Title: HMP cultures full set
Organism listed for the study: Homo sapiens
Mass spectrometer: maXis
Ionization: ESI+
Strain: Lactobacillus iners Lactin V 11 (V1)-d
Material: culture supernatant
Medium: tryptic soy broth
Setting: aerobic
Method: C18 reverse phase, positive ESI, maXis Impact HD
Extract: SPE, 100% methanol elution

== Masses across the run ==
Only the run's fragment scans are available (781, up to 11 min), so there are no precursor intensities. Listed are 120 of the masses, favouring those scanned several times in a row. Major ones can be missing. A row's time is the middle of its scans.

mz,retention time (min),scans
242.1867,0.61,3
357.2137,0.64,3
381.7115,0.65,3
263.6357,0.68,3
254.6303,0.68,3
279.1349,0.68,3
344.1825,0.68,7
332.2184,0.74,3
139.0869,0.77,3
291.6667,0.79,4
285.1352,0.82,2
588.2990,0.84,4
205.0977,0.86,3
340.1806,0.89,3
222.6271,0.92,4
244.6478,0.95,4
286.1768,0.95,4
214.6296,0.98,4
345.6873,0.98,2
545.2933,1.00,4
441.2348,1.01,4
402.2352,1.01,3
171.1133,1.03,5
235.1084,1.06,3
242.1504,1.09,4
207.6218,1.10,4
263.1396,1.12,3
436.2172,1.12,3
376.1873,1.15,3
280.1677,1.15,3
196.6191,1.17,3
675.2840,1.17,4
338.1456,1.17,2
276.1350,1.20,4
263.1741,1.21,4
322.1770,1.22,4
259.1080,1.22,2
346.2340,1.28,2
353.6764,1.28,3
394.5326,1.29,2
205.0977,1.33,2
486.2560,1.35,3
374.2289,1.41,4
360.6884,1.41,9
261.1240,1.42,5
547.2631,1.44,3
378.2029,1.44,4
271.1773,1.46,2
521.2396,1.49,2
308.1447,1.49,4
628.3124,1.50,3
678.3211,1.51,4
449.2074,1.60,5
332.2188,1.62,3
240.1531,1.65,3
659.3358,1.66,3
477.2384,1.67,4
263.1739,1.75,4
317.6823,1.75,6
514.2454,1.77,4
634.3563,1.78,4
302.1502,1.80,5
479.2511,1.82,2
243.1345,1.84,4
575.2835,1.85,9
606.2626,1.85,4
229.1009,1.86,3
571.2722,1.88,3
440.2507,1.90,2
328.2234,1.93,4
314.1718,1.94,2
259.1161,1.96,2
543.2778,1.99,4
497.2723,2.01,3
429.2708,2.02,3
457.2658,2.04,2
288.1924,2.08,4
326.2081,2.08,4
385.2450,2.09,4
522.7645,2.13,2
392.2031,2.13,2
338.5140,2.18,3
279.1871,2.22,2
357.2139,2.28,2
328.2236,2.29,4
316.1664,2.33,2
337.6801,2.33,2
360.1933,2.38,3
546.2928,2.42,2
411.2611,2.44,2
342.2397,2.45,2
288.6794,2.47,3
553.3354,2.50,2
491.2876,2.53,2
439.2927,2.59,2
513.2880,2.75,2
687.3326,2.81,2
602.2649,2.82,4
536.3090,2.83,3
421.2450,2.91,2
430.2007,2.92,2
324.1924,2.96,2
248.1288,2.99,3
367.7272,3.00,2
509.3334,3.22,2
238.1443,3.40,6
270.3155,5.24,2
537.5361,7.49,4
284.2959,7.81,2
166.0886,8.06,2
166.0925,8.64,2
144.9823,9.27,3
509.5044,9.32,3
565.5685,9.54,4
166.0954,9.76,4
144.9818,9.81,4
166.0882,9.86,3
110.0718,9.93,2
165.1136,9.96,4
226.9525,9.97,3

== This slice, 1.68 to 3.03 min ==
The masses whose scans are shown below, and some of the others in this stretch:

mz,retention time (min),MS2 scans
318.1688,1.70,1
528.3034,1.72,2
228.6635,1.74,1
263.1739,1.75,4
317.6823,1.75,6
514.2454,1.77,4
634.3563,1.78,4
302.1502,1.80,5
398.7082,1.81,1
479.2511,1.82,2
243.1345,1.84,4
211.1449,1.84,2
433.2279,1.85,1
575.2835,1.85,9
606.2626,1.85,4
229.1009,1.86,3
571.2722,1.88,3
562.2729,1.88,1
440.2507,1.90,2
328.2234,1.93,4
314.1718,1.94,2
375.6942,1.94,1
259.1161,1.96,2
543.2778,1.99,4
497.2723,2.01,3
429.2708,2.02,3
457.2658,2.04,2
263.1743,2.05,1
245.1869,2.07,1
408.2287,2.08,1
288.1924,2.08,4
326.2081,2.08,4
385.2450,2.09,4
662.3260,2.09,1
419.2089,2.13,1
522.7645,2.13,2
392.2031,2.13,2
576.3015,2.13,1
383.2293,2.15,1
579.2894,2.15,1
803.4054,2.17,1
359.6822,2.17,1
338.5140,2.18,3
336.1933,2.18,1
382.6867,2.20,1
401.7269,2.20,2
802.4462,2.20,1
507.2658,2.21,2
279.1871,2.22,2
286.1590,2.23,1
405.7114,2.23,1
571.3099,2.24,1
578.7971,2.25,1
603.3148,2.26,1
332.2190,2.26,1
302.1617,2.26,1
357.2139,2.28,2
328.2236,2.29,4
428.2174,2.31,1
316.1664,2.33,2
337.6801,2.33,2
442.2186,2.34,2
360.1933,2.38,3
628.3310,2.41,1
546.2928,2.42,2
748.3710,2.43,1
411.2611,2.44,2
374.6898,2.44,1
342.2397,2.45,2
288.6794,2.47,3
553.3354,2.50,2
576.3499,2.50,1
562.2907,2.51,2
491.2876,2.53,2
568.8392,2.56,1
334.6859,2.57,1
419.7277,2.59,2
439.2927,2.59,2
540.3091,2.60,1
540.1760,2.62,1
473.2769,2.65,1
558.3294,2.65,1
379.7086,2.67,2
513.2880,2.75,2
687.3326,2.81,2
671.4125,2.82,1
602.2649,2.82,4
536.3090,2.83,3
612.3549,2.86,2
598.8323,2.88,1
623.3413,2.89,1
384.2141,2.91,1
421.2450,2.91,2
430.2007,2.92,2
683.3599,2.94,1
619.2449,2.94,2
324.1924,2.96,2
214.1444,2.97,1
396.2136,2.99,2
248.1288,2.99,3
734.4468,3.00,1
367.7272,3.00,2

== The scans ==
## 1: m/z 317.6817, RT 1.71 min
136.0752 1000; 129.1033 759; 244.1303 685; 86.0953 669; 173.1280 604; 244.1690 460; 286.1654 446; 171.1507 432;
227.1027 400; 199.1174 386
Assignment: Low-mass fragments fit 86.0953 C5H12N+. Commonly read as 86.0953 (leucine or isoleucine immonium), though other structures fit. Formula: undetermined. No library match.

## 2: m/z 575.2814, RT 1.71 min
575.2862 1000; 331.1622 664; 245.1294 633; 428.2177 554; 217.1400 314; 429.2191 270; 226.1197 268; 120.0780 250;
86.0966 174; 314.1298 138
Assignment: Low-mass fragments fit 86.0966 C5H12N+. Commonly read as 86.0966 (leucine or isoleucine immonium), though other structures fit. Formula: undetermined. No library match.

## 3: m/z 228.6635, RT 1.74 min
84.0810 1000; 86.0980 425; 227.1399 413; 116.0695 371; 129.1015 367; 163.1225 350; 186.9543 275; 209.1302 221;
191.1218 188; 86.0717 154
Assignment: Formula: undetermined. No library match.

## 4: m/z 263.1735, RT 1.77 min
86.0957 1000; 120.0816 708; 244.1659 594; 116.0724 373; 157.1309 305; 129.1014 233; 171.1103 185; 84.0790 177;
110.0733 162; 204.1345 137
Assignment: Tentative composition C15H23N2O2+. This scan alone may not settle the call.

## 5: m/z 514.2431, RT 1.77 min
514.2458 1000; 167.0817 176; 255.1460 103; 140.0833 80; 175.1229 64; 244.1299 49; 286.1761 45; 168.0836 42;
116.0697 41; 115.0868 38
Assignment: C21H36N7O6S+; most likely C21H35N7O6S as [M+H]+. No structure assigned. This scan alone may not settle the call. Estimated probability 0.75.
Peak assignments: 115.0868: C5H11N2O+; 116.0697: C5H10NO2+; 167.0817: C8H11N2O2+; 175.1229: C11H15N2+; 514.2458: C21H36N7O6S+ precursor

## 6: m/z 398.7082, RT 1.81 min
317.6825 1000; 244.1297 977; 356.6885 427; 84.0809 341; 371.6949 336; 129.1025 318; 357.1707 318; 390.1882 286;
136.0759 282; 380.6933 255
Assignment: Precursor loses HCN to 371.6949. Low-mass fragments fit 136.0759 C8H10NO+, 129.1025 C6H13N2O+, 84.0809 C5H10N+. Commonly read as 136.0759 (tyrosine immonium), 84.0809 (lysine or pipecolate immonium), though other structures fit. Formula: undetermined. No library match.

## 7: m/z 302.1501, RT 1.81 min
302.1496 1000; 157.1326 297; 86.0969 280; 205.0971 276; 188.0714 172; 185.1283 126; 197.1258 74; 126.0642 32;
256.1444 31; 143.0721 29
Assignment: C16H20N3O3+; most likely C16H19N3O3 as [M+H]+. No structure assigned. Estimated probability 0.93. Likely class: Carboxylic acids and derivatives.
Peak assignments: 86.0969: C5H12N+; 188.0714: C11H10NO2+; 205.0971: C11H13N2O2+; 256.1444: C15H18N3O+; 302.1496: C16H20N3O3+ precursor
Possible structures for C16H19N3O3 [M+H]+ (probability): prolyltryptophan, O=C(O)C(Cc1c[nH]c2ccccc12)NC(=O)C1CCCN1, p=0.41; none of these, p=0.59

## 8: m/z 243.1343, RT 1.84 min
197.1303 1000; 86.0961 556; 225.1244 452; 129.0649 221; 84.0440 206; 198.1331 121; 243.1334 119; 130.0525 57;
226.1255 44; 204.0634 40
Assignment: C11H19N2O4+; most likely C11H18N2O4 as [M+H]+. No structure assigned. This scan alone may not settle the call. Estimated probability 0.78.
Peak assignments: 84.0440: C4H6NO+; 86.0961: C5H12N+; 129.0649: C5H9N2O2+; 225.1244: C11H17N2O3+; 243.1334: C11H19N2O4+ precursor

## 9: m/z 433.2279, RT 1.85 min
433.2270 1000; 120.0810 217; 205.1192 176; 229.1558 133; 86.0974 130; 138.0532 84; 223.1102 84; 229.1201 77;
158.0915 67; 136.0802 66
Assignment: Low-mass fragments fit 120.0810 C8H10N+, 86.0974 C5H12N+. Commonly read as 120.0810 (phenylalanine immonium), 86.0974 (leucine or isoleucine immonium), though other structures fit. Formula: undetermined. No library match.

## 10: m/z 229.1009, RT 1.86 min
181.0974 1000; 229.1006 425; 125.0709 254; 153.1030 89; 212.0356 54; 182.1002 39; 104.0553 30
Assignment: [M+H]+ of C10H16N2O2S; a weak lead is cyclo(methionylpropyl), CSCCC1NC(=O)C2CCCN2C1=O or something close to it. Estimated probability 0.59.
Peak assignments: 125.0709: C6H9N2O+; 153.1030: C8H13N2O+; 181.0974: C9H13N2O2+; 229.1006: C10H17N2O2S+ precursor

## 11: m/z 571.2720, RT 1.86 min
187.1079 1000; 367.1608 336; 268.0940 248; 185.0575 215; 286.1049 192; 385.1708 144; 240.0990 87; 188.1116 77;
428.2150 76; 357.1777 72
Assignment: C24H39N6O10+; most likely C24H38N6O10 as [M+H]+. No structure assigned. This scan alone may not settle the call. Estimated probability 0.78.
Peak assignments: 185.0575: C8H5N6+; 187.1079: C8H15N2O3+; 385.1708: C16H25N4O7+

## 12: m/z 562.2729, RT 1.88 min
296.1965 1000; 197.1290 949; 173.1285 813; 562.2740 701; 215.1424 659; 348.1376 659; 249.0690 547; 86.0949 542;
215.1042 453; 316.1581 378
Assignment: C23H40N5O11+; most likely C23H39N5O11 as [M+H]+. No structure assigned. This scan alone may not settle the call. Estimated probability 0.87.
Peak assignments: 173.1285: C8H17N2O2+; 197.1290: C10H17N2O2+; 215.1042: C12H13N3O+•; 215.1424: C15H19O+; 296.1965: C15H26N3O3+; 316.1581: C11H26NO9+; 562.2740: C23H40N5O11+ precursor

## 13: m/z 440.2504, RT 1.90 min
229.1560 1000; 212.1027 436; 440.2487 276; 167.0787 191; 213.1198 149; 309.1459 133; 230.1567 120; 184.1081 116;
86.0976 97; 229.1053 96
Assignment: C20H34N5O6+; most likely C20H33N5O6 as [M+H]+. No structure assigned. This scan alone may not settle the call. Estimated probability 0.92.
Peak assignments: 184.1081: C8H14N3O2+; 212.1027: C9H14N3O3+; 213.1198: C5H17N4O5+; 229.1053: C11H17O5+; 229.1560: C14H19N3+•; 440.2487: C20H34N5O6+ precursor
Possible structures for C20H33N5O6 [M+H]+ (probability): CC(C)CC(NC(=O)C1CCCN1C(=O)C(CC(N)=O)NC(=O)C1CCCN1)C(=O)O (in silico), p=0.08; CCC(C)C(NC(=O)C1CCCN1C(=O)C(CC(N)=O)NC(=O)C1CCCN1)C(=O)O (in silico), p=0.05; none of these, p=0.87

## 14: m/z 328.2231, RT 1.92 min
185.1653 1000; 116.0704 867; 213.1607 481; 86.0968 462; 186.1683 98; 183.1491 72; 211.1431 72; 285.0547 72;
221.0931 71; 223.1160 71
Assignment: C16H30N3O4+; most likely C16H29N3O4 as [M+H]+. No structure assigned. Estimated probability 0.93. Likely class: Carboxylic acids and derivatives.
Peak assignments: 86.0968: C5H12N+; 116.0704: C5H10NO2+; 183.1491: C10H19N2O+; 185.1653: C10H21N2O+; 211.1431: C11H19N2O2+; 213.1607: C11H21N2O2+
Possible structures for C16H29N3O4 [M+H]+ (probability): Ile-Val-Pro, CCC(C)C(N)C(=O)NC(C(=O)N1CCCC1C(=O)O)C(C)C, p=0.10; Val-Ile-Pro, CCC(C)C(NC(=O)C(N)C(C)C)C(=O)N1CCCC1C(=O)O, p=0.08; Leu-Val-Pro, CC(C)CC(N)C(=O)NC(C(=O)N1CCCC1C(=O)O)C(C)C, p=0.06; Val-Leu-Pro, CC(C)CC(NC(=O)C(N)C(C)C)C(=O)N1CCCC1C(=O)O, p=0.04; none of these, p=0.72

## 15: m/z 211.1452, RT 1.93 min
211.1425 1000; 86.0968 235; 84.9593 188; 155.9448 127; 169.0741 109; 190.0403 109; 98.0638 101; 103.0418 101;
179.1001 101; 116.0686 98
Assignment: The ion is C11H19N2O2+. This scan alone may not settle the call.

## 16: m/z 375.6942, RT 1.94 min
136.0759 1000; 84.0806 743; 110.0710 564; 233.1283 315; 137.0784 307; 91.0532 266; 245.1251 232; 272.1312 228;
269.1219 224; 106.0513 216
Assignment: Low-mass fragments fit 136.0759 C8H10NO+, 84.0806 C5H10N+. Commonly read as 136.0759 (tyrosine immonium), 84.0806 (lysine or pipecolate immonium), though other structures fit. Formula: undetermined. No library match.

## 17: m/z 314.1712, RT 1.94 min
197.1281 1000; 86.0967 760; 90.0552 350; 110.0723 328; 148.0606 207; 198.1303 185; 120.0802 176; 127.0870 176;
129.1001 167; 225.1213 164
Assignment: Tentative composition C14H24N3O5+. This scan alone may not settle the call. Estimated probability 0.89.
Peak assignments: 86.0967: C5H12N+; 90.0552: C3H8NO2+; 120.0802: C8H10N+; 127.0870: C6H11N2O+; 148.0606: C5H10NO4+; 197.1281: C10H17N2O2+; 225.1213: C11H17N2O3+

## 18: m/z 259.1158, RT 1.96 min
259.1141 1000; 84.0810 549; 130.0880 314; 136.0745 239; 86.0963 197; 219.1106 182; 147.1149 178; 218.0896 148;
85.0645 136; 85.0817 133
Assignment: Low-mass fragments fit 86.0963 C5H12N+, 84.0810 C5H10N+. Commonly read as 86.0963 (leucine or isoleucine immonium), 84.0810 (lysine or pipecolate immonium), though other structures fit. Formula: undetermined. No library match.

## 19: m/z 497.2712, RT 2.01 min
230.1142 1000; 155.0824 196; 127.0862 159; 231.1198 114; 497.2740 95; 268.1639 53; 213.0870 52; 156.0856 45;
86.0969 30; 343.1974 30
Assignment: [M+H]+ of C22H36N6O7; a weak lead is CCC(C)C(NC(=O)C1CCCN1C(=O)CN)C(=O)N1CCCC1C(=O)NC(CC(N)=O)C(=O)O or something close to it. Estimated probability 0.52. Likely class: Polypeptides.
Peak assignments: 127.0862: C6H11N2O+; 268.1639: C13H22N3O3+; 497.2740: C22H37N6O7+ precursor

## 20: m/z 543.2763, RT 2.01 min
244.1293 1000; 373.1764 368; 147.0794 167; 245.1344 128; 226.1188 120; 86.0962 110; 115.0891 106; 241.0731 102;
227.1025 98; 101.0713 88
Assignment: C23H39N6O9+; most likely C23H38N6O9 as [M+H]+. No structure assigned. This scan alone may not settle the call. Estimated probability 0.89.
Peak assignments: 86.0962: C5H12N+; 101.0713: C4H9N2O+; 147.0794: C10H11O+; 226.1188: C10H16N3O3+; 244.1293: C10H18N3O4+; 373.1764: C20H25N2O5+
Possible structures for C23H38N6O9 [M+H]+ (probability): CCC(C)C(NC(=O)CN)C(=O)N1CCCC1C(=O)NC(CCC(N)=O)C(=O)NC(CCC(=O)O)C(=O)O (in silico), p=0.10; CC(C)CC(NC(=O)CN)C(=O)N1CCCC1C(=O)NC(CCC(N)=O)C(=O)NC(CCC(=O)O)C(=O)O (in silico), p=0.08; none of these, p=0.82

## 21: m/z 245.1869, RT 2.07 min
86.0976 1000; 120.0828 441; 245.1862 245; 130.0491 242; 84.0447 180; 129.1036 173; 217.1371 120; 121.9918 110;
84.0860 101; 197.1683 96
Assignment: C12H25N2O3+; most likely C12H24N2O3 as [M+H]+. No structure assigned.

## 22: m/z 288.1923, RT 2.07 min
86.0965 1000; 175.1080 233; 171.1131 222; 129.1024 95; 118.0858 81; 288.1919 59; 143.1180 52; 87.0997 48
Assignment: [M+H]+ of C13H25N3O4; a weak lead is Ile-Gly-Val, CCC(C)C(N)C(=O)NCC(=O)NC(C(=O)O)C(C)C or something close to it. Estimated probability 0.56. Likely class: Polypeptides.
Peak assignments: 86.0965: C5H12N+; 118.0858: C5H12NO2+; 129.1024: C6H13N2O+; 143.1180: C7H15N2O+; 171.1131: C8H15N2O2+; 175.1080: C7H15N2O3+; 288.1919: C13H26N3O4+ precursor

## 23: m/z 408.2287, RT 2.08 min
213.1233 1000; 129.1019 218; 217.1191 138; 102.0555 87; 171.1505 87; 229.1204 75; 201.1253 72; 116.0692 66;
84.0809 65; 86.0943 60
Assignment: Low-mass fragments fit 116.0692 C5H10NO2+, 102.0555 C4H8NO2+, 84.0809 C5H10N+. Tentative formulas, best first: C24H30N3O3+ 0.45. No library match.

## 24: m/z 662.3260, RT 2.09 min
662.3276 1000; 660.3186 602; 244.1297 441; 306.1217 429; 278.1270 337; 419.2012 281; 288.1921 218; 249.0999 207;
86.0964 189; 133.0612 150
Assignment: Tentative composition C29H44N9O9+. Estimated probability 0.78.
Peak assignments: 86.0964: C5H12N+; 133.0612: C4H9N2O3+; 278.1270: C17H16N3O+; 662.3276: C29H44N9O9+ precursor

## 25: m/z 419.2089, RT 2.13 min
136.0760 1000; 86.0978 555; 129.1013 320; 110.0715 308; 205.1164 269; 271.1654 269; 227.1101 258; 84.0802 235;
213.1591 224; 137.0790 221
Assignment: Low-mass fragments fit 136.0760 C8H10NO+, 84.0802 C5H10N+. Commonly read as 136.0760 (tyrosine immonium), 84.0802 (lysine or pipecolate immonium), though other structures fit. Formula: undetermined. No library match.

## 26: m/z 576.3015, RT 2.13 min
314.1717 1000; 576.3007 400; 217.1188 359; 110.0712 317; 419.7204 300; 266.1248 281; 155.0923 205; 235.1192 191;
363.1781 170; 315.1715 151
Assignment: Tentative composition C28H42N5O8+. This scan alone may not settle the call. Estimated probability 0.71.
Peak assignments: 110.0712: C5H8N3+; 155.0923: C6H11N4O+; 217.1188: C9H17N2O4+; 235.1192: C11H15N4O2+; 266.1248: C11H16N5O3+; 363.1781: C20H27O6+; 576.3007: C28H42N5O8+ precursor

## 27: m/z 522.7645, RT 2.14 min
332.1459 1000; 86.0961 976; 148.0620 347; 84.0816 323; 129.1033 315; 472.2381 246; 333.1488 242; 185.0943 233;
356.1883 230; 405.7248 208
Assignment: Low-mass fragments fit 86.0961 C5H12N+, 84.0816 C5H10N+. Commonly read as 86.0961 (leucine or isoleucine immonium), 84.0816 (lysine or pipecolate immonium), though other structures fit. Formula: undetermined. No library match.

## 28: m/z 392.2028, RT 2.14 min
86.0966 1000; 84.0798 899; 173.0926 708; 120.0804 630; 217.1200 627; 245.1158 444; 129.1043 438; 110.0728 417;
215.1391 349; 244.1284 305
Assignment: Low-mass fragments fit 120.0804 C8H10N+, 86.0966 C5H12N+, 84.0798 C5H10N+. Commonly read as 120.0804 (phenylalanine immonium), 86.0966 (leucine or isoleucine immonium), 84.0798 (lysine or pipecolate immonium), though other structures fit. Formula: undetermined. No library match.

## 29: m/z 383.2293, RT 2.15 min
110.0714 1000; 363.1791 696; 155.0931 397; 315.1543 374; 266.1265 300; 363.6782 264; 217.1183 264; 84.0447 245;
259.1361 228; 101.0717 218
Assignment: C18H31N4O5+; most likely C18H30N4O5 as [M+H]+. No structure assigned. Estimated probability 0.86. Likely class: Polypeptides. This scan alone may not settle the call.
Peak assignments: 84.0447: C4H6NO+; 101.0717: C4H9N2O+; 110.0714: C5H8N3+; 155.0931: C6H11N4O+; 217.1183: C9H17N2O4+; 266.1265: C16H16N3O+
Possible structures for C18H30N4O5 [M+H]+ (probability): CCC(C)C(NC(=O)C1CCCN1C(=O)CNC(=O)C1CCCN1)C(=O)O (in silico), p=0.07; CC(C)CC(NC(=O)C1CCCN1C(=O)CNC(=O)C1CCCN1)C(=O)O (in silico), p=0.07; none of these, p=0.86

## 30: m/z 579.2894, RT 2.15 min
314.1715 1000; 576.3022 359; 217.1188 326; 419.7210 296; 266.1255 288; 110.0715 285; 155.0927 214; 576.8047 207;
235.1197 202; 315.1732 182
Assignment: C25H39N8O8+; most likely C25H38N8O8 as [M+H]+. No structure assigned. Estimated probability 0.73.
Peak assignments: 110.0715: C5H8N3+; 155.0927: C6H11N4O+

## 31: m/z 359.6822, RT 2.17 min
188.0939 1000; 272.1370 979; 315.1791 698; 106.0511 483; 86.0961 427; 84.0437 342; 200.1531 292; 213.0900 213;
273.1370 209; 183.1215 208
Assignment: Low-mass fragments fit 86.0961 C5H12N+, 84.0437 C4H6NO+. Commonly read as 86.0961 (leucine or isoleucine immonium), 84.0437 (glutamate or glutamine fragment), though other structures fit. Formula: undetermined. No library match.

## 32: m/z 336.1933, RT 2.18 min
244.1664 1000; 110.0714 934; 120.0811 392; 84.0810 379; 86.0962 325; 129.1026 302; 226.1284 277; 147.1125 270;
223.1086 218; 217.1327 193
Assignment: [M+H]+ of C17H25N3O4; a weak lead is Leu-Phe-Gly, CC(C)CC(N)C(=O)NC(Cc1ccccc1)C(=O)NCC(=O)O or something close to it. This scan alone may not settle the call. Estimated probability 0.51.
Peak assignments: 84.0810: C5H10N+; 86.0962: C5H12N+; 110.0714: C5H8N3+; 120.0811: C8H10N+; 129.1026: C6H13N2O+; 147.1125: C6H15N2O2+; 217.1327: C13H17N2O+; 223.1086: C11H15N2O3+
Possible structures for C17H25N3O4 [M+H]+ (probability): Leu-Phe-Gly, CC(C)CC(N)C(=O)NC(Cc1ccccc1)C(=O)NCC(=O)O, p=0.31; Ile-Phe-Gly, CCC(C)C(N)C(=O)NC(Cc1ccccc1)C(=O)NCC(=O)O, p=0.05; none of these, p=0.64

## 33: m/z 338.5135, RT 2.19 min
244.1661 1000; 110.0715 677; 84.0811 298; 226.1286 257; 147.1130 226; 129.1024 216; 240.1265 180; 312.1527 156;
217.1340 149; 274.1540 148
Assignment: Low-mass fragments fit 84.0811 C5H10N+. Commonly read as 84.0811 (lysine or pipecolate immonium), though other structures fit. Formula: undetermined. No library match.

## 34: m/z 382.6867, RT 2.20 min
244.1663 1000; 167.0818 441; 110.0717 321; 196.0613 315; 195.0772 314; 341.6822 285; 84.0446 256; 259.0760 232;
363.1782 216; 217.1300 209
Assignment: Low-mass fragments fit 84.0446 C4H6NO+. Commonly read as 84.0446 (glutamate or glutamine fragment), though other structures fit. Formula: undetermined. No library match.

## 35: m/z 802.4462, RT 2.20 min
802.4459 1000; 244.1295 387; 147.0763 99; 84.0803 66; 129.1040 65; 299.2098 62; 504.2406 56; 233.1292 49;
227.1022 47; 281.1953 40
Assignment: [M+H]+ of C38H59N9O10; a weak lead is CC(NC(=O)C(N)CCCCN)C(=O)NC(C(=O)N1CCCC1C(=O)NC(Cc1ccc(O)cc1)C(=O)N1CCCC1C(=O)NC(CCC(N)=O)C(=O)O)C(C)C or something close to it. Estimated probability 0.55. Likely class: Carboxylic acids and derivatives.
Peak assignments: 84.0803: C5H10N+; 147.0763: C5H11N2O3+; 233.1292: C13H17N2O2+; 299.2098: C19H27N2O+; 802.4459: C38H60N9O10+ precursor

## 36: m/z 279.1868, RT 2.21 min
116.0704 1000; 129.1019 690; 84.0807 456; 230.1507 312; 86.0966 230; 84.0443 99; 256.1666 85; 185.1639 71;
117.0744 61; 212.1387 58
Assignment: Tentative composition C19H23N2+. This scan alone may not settle the call. Some main peaks are unassigned, so the spectrum may be mixed.

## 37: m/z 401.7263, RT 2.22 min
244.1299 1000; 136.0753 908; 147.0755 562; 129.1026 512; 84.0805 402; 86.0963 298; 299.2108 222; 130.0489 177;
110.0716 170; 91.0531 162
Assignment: Low-mass fragments fit 147.0755 C5H11N2O3+, 129.1026 C6H13N2O+, 86.0963 C5H12N+, 84.0805 C5H10N+. Commonly read as 86.0963 (leucine or isoleucine immonium), 84.0805 (lysine or pipecolate immonium), though other structures fit. Formula: undetermined. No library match.

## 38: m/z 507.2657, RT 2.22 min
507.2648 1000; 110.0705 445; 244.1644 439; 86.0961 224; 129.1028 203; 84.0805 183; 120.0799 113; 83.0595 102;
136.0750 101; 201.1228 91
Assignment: Low-mass fragments fit 129.1028 C6H13N2O+, 86.0961 C5H12N+, 84.0805 C5H10N+. Commonly read as 86.0961 (leucine or isoleucine immonium), 84.0805 (lysine or pipecolate immonium), though other structures fit. Formula: undetermined. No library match.

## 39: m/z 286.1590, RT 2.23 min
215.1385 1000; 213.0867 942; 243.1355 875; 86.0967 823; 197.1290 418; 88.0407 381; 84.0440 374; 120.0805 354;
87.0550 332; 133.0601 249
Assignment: Low-mass fragments fit 120.0805 C8H10N+, 87.0550 C3H7N2O+, 86.0967 C5H12N+, 84.0440 C4H6NO+. Commonly read as 120.0805 (phenylalanine immonium), 86.0967 (leucine or isoleucine immonium), 84.0440 (glutamate or glutamine fragment), though other structures fit. Formula: undetermined. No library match.

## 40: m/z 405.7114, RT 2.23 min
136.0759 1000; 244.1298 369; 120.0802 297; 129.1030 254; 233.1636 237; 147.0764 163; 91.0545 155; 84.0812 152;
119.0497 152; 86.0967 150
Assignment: Low-mass fragments fit 136.0759 C8H10NO+, 129.1030 C6H13N2O+, 120.0802 C8H10N+, 91.0545 C7H7+, 86.0967 C5H12N+, 84.0812 C5H10N+. Commonly read as 136.0759 (tyrosine immonium), 120.0802 (phenylalanine immonium), 91.0545 (benzyl or tropylium), though other structures fit. Formula: undetermined. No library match.

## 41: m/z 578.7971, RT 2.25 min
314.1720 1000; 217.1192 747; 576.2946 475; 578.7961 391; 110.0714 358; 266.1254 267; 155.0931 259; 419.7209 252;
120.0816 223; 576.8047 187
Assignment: Low-mass fragments fit 120.0816 C8H10N+. Commonly read as 120.0816 (phenylalanine immonium), though other structures fit. Formula: undetermined. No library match.

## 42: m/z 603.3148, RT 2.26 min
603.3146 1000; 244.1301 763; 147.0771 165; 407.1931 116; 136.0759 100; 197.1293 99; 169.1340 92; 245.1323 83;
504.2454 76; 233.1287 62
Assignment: [M+H]+ of C29H42N6O8; probably CC(C)C(N)C(=O)N1CCCC1C(=O)NC(Cc1ccc(O)cc1)C(=O)N1CCCC1C(=O)NC(CCC(N)=O)C(=O)O or a near isomer. Estimated probability 0.77. Likely class: Polypeptides.
Peak assignments: 136.0759: C8H10NO+; 147.0771: C5H11N2O3+; 169.1340: C9H17N2O+; 197.1293: C10H17N2O2+; 233.1287: C13H17N2O2+; 504.2454: C24H34N5O7+; 603.3146: C29H43N6O8+ precursor

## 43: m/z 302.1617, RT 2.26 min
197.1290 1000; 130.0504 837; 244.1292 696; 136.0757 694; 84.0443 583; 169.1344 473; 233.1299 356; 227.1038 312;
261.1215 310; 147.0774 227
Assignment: Low-mass fragments fit 84.0443 C4H6NO+. Commonly read as 84.0443 (glutamate or glutamine fragment), though other structures fit. Formula: undetermined. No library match.

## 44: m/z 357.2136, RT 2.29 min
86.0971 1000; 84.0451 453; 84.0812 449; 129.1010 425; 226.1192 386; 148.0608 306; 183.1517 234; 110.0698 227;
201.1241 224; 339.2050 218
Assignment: C16H29N4O5+; most likely C16H28N4O5 as [M+H]+. No structure assigned. Estimated probability 0.83.
Peak assignments: 84.0451: C4H6NO+; 84.0812: C5H10N+; 86.0971: C5H12N+; 110.0698: C5H8N3+; 129.1010: C6H13N2O+; 148.0608: C5H10NO4+; 201.1241: C9H17N2O3+

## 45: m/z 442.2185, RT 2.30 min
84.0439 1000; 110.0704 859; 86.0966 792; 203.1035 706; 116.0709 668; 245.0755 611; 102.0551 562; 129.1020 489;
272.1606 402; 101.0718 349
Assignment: Low-mass fragments fit 116.0709 C5H10NO2+, 102.0551 C4H8NO2+, 101.0718 C4H9N2O+, 86.0966 C5H12N+, 84.0439 C4H6NO+. Commonly read as 86.0966 (leucine or isoleucine immonium), 84.0439 (glutamate or glutamine fragment), though other structures fit. Tentative formulas, best first: C20H32N3O8+ 0.15. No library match.

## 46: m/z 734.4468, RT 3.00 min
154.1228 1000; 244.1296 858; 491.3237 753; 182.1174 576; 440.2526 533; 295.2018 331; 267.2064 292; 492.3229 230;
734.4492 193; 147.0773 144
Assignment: C36H60N7O9+; most likely C36H59N7O9 as [M+H]+. No structure assigned. Estimated probability 0.79.
Peak assignments: 154.1228: C9H16NO+; 182.1174: C10H16NO2+; 267.2064: C15H27N2O2+; 295.2018: C16H27N2O3+; 440.2526: C25H34N3O4+; 734.4492: C36H60N7O9+ precursor

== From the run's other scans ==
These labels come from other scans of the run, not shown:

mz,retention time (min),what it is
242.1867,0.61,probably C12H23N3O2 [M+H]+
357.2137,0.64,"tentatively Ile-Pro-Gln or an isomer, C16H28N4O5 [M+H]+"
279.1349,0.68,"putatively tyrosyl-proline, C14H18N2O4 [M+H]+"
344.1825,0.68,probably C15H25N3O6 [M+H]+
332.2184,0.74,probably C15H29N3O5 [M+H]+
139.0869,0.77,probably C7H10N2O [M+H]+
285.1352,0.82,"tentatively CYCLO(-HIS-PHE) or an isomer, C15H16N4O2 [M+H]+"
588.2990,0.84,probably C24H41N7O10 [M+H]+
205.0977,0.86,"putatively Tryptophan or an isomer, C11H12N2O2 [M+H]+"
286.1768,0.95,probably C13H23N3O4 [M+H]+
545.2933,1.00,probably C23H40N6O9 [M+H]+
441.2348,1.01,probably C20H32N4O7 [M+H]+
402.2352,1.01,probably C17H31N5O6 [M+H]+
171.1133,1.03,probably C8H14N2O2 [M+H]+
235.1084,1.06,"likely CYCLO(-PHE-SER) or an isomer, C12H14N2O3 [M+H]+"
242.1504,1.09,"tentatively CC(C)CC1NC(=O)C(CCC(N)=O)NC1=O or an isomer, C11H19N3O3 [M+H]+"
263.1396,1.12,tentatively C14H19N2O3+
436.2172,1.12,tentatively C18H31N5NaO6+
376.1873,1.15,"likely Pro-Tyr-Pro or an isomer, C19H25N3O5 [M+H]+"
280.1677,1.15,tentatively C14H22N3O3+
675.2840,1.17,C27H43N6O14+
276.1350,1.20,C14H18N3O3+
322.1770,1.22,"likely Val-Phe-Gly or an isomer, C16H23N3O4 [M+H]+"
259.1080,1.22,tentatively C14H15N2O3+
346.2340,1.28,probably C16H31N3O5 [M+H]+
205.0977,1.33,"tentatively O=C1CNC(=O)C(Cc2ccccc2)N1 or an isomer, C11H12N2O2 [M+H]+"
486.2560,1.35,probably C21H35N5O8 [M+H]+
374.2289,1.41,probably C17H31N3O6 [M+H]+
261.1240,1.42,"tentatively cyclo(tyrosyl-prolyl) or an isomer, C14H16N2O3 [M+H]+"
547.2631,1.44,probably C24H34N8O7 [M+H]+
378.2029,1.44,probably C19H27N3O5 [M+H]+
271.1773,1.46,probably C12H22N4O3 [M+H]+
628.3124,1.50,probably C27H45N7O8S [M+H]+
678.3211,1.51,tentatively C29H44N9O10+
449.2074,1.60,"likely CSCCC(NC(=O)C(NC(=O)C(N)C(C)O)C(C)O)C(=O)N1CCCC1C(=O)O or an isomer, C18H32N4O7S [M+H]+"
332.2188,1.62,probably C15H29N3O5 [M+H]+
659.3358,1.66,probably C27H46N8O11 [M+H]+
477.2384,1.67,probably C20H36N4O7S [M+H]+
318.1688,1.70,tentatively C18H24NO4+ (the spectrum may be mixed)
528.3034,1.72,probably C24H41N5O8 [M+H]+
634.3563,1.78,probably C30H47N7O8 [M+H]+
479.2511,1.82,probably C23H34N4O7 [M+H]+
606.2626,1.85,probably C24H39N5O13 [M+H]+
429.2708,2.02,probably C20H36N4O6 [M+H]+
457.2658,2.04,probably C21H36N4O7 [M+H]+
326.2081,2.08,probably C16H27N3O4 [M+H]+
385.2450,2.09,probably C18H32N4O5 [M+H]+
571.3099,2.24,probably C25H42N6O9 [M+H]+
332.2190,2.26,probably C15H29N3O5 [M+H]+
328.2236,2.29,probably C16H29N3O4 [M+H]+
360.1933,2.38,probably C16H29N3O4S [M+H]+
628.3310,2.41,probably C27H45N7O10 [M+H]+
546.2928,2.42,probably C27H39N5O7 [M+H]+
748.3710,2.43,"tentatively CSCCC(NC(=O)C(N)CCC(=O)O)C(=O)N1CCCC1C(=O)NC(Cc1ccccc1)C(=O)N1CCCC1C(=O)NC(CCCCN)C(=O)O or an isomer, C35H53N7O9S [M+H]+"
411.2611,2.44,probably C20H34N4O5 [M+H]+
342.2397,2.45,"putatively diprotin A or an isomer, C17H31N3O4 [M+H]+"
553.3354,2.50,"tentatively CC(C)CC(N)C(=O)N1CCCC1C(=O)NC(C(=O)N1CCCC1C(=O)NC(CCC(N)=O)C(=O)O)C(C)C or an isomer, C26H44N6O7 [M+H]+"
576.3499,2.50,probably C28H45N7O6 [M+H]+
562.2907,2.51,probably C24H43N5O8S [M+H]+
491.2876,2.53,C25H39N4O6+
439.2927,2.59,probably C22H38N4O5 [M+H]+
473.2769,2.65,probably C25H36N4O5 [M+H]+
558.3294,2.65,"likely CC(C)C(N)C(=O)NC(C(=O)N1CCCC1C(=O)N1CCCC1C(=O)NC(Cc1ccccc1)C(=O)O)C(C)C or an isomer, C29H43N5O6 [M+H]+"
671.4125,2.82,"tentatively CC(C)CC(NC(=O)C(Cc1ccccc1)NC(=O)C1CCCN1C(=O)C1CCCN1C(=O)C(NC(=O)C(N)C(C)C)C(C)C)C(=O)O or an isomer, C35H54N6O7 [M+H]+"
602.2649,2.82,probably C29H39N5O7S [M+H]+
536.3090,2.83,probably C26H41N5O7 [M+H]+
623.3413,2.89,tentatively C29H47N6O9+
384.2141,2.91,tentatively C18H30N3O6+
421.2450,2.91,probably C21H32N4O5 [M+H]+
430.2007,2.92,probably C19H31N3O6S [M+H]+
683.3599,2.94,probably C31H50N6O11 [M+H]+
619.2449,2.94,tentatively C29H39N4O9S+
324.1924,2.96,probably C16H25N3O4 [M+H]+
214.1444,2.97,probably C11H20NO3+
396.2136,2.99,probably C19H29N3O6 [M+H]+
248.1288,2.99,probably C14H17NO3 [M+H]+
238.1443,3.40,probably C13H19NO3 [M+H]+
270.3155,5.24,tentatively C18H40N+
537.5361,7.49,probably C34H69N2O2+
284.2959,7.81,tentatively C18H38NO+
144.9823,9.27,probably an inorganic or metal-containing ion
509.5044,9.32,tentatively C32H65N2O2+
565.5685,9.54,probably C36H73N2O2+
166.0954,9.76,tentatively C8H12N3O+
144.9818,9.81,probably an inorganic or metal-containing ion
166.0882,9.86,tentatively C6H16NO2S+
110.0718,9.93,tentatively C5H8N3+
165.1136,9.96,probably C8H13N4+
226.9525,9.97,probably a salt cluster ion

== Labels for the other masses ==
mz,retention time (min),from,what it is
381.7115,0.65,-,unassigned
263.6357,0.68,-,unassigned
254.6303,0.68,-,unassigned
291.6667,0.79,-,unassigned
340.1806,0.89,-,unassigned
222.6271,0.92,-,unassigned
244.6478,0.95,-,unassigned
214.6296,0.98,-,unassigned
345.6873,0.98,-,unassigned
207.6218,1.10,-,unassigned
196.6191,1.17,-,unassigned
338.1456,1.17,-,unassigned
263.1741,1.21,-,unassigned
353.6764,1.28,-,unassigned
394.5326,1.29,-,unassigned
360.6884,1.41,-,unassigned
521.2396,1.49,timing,probably [2M+H]+ of the molecule that gives 261.1240 (tentatively cyclo(tyrosyl-prolyl) or an isomer)
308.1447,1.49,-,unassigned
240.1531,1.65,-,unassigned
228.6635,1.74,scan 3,unassigned
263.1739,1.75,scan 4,tentatively C15H23N2O2+
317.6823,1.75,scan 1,unassigned
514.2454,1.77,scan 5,probably C21H35N7O6S [M+H]+
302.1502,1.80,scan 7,probably C16H19N3O3 [M+H]+
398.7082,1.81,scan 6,unassigned
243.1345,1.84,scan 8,probably C11H18N2O4 [M+H]+
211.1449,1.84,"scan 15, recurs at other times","probably C11H19N2O2+ (perhaps background, or a peak's tail)"
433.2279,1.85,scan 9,unassigned
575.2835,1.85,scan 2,unassigned
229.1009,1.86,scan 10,"tentatively cyclo(methionylpropyl) or an isomer, C10H16N2O2S [M+H]+"
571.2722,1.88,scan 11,probably C24H38N6O10 [M+H]+
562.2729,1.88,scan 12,probably C23H39N5O11 [M+H]+
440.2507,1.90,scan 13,probably C20H33N5O6 [M+H]+
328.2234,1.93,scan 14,probably C16H29N3O4 [M+H]+
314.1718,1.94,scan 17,tentatively C14H24N3O5+
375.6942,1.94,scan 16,unassigned
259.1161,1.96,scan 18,unassigned
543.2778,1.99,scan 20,probably C23H38N6O9 [M+H]+
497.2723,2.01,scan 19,"tentatively CCC(C)C(NC(=O)C1CCCN1C(=O)CN)C(=O)N1CCCC1C(=O)NC(CC(N)=O)C(=O)O or an isomer, C22H36N6O7 [M+H]+"
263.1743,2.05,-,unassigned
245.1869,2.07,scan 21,probably C12H24N2O3 [M+H]+
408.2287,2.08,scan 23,unassigned
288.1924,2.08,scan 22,"tentatively Ile-Gly-Val or an isomer, C13H25N3O4 [M+H]+"
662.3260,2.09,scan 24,tentatively C29H44N9O9+
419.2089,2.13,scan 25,unassigned
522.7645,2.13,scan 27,unassigned
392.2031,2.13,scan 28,unassigned
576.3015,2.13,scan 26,tentatively C28H42N5O8+
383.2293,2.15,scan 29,probably C18H30N4O5 [M+H]+
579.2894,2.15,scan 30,probably C25H38N8O8 [M+H]+
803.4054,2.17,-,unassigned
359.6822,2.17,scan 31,unassigned
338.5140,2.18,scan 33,unassigned
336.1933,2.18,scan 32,"tentatively Leu-Phe-Gly or an isomer, C17H25N3O4 [M+H]+"
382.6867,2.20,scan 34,unassigned
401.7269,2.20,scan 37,unassigned
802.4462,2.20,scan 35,"tentatively CC(NC(=O)C(N)CCCCN)C(=O)NC(C(=O)N1CCCC1C(=O)NC(Cc1ccc(O)cc1)C(=O)N1CCCC1C(=O)NC(CCC(N)=O)C(=O)O)C(C)C or an isomer, C38H59N9O10 [M+H]+"
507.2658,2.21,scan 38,unassigned
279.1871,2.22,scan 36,tentatively C19H23N2+ (the spectrum may be mixed)
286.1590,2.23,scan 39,unassigned
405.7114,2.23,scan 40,unassigned
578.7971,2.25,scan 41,unassigned
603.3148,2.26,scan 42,"likely CC(C)C(N)C(=O)N1CCCC1C(=O)NC(Cc1ccc(O)cc1)C(=O)N1CCCC1C(=O)NC(CCC(N)=O)C(=O)O or an isomer, C29H42N6O8 [M+H]+"
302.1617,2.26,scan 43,unassigned
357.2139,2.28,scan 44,probably C16H28N4O5 [M+H]+
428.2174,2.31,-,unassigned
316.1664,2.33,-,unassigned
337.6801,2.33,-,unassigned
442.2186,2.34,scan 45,unassigned
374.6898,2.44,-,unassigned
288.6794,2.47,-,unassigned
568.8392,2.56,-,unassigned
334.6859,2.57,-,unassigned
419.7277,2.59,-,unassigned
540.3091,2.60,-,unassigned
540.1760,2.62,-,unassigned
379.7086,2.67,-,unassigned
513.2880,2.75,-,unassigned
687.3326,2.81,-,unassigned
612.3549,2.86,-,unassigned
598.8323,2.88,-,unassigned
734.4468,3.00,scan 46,probably C36H59N7O9 [M+H]+
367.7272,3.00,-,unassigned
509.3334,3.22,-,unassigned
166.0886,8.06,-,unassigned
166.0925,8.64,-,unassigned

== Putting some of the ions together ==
- At 1.42 min, 2 masses probably come from one molecule, tentatively cyclo(tyrosyl-prolyl) or an isomer (C14H16N2O3): 261.1240 [M+H]+ and 521.2396 [2M+H]+.